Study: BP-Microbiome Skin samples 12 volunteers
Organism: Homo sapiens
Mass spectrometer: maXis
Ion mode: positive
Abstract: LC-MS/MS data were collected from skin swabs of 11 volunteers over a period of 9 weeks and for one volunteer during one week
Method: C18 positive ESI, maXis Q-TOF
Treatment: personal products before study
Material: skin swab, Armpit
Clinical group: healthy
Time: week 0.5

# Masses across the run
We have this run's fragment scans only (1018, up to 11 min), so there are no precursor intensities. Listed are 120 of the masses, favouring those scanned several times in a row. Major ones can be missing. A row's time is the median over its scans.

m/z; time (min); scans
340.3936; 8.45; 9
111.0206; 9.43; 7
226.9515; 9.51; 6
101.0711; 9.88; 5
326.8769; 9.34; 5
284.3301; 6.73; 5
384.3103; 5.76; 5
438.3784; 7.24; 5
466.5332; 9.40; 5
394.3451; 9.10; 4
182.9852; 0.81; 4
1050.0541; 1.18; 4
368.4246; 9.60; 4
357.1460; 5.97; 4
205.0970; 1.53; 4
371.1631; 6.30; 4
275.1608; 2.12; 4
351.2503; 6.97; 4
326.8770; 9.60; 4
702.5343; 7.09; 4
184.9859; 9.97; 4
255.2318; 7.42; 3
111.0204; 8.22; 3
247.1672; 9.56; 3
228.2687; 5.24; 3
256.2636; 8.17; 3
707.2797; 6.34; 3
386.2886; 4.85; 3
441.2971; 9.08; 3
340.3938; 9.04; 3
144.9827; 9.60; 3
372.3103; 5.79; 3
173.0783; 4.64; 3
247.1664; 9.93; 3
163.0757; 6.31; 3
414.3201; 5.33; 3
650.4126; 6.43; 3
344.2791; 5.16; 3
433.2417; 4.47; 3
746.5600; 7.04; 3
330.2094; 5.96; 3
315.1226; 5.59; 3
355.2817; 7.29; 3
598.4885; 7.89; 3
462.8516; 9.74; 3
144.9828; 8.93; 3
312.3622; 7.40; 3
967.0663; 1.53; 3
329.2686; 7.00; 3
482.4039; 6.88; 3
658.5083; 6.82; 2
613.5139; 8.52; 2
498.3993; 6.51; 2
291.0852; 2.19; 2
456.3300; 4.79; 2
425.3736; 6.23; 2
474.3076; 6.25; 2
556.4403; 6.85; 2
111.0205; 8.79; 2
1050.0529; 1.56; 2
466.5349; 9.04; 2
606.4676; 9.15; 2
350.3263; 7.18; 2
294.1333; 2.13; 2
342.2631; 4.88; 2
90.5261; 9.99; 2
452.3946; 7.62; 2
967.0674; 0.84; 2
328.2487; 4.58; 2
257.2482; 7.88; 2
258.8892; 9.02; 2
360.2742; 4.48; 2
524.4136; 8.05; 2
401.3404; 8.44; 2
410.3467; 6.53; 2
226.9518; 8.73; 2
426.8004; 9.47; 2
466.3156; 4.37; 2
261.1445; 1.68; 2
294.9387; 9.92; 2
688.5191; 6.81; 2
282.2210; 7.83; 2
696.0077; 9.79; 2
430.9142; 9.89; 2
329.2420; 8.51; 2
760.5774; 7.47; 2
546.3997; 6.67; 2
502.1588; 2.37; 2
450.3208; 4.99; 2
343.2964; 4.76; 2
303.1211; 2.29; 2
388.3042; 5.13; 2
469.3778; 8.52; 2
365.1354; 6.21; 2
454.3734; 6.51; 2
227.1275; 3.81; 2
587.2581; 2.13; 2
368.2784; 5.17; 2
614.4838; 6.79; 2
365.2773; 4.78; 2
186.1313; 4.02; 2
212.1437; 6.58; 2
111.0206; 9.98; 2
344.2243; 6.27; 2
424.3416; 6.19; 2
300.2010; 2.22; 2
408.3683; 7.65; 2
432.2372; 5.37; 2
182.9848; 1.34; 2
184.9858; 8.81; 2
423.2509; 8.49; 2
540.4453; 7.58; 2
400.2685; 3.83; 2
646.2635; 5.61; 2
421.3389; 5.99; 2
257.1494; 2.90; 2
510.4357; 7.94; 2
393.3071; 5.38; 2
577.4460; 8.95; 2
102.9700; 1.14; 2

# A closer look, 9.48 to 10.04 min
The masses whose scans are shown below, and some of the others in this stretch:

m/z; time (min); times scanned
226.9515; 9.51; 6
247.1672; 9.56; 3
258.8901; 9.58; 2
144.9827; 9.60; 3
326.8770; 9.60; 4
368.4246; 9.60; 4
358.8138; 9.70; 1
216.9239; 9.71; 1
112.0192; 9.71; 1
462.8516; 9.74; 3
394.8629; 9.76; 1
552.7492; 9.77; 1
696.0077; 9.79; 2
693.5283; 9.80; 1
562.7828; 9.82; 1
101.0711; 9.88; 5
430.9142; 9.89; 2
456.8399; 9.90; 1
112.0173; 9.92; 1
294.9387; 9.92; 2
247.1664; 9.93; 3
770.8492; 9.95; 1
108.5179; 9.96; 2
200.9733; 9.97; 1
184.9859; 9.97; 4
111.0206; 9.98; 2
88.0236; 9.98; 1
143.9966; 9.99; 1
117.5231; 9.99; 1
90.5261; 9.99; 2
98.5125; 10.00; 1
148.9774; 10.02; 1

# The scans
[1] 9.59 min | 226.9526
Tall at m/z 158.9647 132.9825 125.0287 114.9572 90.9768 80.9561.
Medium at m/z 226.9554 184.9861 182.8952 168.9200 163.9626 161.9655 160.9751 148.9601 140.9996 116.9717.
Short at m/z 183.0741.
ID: Reads as salt cluster ion. This scan alone may not settle the call.

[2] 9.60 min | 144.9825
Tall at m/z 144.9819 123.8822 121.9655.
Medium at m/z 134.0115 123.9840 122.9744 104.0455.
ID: Tentative composition C5H2N2NaS+. This scan alone may not settle the call. Much of the strong signal is not assigned to this ion.

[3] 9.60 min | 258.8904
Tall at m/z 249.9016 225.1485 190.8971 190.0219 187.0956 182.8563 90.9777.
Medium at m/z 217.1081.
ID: Reads as inorganic or metal-containing ion. This scan alone may not settle the call.

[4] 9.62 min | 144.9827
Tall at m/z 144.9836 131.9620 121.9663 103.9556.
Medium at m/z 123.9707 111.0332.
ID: Tentative composition C5H2N2NaS+. This scan alone may not settle the call. Much of the strong signal is not assigned to this ion.

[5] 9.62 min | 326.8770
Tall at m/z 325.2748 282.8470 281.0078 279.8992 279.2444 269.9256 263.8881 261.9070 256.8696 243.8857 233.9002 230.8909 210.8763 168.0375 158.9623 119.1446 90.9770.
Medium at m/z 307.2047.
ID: Reads as inorganic or metal-containing ion. This scan alone may not settle the call.

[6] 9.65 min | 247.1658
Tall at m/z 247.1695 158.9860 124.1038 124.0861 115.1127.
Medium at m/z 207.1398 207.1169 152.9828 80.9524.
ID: Tentative composition C12H19N6+. This scan alone may not settle the call.

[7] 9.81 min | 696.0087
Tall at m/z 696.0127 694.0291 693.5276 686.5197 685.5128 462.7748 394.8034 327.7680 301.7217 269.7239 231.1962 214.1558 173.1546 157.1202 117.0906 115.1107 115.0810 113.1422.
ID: Fragments with one fitting formula: 173.1546 C10H21O2+.

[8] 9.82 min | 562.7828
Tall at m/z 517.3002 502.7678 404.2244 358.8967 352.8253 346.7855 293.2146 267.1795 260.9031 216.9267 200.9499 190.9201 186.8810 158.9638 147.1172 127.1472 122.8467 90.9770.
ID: Fragments with one fitting formula: 147.1172 C11H15+, 127.1472 C9H19+.

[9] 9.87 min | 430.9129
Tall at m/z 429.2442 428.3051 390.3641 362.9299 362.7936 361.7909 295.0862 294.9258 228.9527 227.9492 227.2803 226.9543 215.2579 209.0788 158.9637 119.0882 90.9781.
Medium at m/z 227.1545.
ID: Reads as salt cluster ion. This scan alone may not settle the call.

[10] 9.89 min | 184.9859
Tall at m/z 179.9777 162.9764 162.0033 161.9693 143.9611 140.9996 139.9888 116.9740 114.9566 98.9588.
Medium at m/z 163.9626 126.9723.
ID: Reads as inorganic or metal-containing ion. This scan alone may not settle the call.

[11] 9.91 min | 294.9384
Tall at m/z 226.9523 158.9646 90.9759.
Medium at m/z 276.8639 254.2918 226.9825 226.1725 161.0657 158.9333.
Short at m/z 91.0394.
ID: Reads as salt cluster ion.

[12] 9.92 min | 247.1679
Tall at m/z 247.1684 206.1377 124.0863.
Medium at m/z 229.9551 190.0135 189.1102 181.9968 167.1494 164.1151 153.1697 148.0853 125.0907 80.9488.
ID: Tentative composition C12H19N6+. This scan alone may not settle the call.

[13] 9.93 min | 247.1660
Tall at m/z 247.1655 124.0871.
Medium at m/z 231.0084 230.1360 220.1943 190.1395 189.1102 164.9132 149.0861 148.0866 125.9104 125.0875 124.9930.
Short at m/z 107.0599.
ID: Tentative composition C12H19N6+. This scan alone may not settle the call.

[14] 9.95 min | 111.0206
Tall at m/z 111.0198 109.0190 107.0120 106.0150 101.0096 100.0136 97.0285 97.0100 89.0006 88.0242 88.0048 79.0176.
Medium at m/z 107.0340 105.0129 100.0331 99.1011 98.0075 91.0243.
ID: Tentative composition C2H8O3P+. This scan alone may not settle the call. Much of the strong signal is not assigned to this ion.

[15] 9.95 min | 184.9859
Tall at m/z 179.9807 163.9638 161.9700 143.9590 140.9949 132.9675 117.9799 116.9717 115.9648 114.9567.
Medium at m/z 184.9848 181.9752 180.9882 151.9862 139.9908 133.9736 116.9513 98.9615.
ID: Reads as inorganic or metal-containing ion.

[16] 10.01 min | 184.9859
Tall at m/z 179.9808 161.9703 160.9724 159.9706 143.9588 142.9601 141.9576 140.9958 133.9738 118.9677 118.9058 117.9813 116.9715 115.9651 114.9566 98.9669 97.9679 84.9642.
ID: Reads as inorganic or metal-containing ion. This scan alone may not settle the call.

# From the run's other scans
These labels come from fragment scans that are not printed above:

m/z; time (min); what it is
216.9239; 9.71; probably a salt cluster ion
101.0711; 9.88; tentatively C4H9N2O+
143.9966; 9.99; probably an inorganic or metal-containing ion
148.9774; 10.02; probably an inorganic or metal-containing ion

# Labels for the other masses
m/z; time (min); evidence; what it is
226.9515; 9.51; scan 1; probably a salt cluster ion
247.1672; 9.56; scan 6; tentatively C12H19N6+
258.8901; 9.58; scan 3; probably an inorganic or metal-containing ion
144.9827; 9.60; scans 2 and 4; tentatively C5H2N2NaS+ (the spectrum may be mixed)
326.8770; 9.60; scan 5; probably an inorganic or metal-containing ion
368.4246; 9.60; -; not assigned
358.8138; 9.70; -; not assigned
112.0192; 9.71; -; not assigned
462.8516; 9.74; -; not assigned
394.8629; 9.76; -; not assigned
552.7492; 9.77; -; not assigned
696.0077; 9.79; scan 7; not assigned
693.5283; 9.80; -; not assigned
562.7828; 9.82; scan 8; not assigned
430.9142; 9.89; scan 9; probably a salt cluster ion
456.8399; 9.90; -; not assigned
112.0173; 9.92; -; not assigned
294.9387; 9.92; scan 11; probably a salt cluster ion
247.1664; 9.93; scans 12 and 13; tentatively C12H19N6+
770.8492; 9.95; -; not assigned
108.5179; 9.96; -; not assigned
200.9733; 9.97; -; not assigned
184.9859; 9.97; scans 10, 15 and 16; probably an inorganic or metal-containing ion
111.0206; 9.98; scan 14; tentatively C2H8O3P+ (the spectrum may be mixed)
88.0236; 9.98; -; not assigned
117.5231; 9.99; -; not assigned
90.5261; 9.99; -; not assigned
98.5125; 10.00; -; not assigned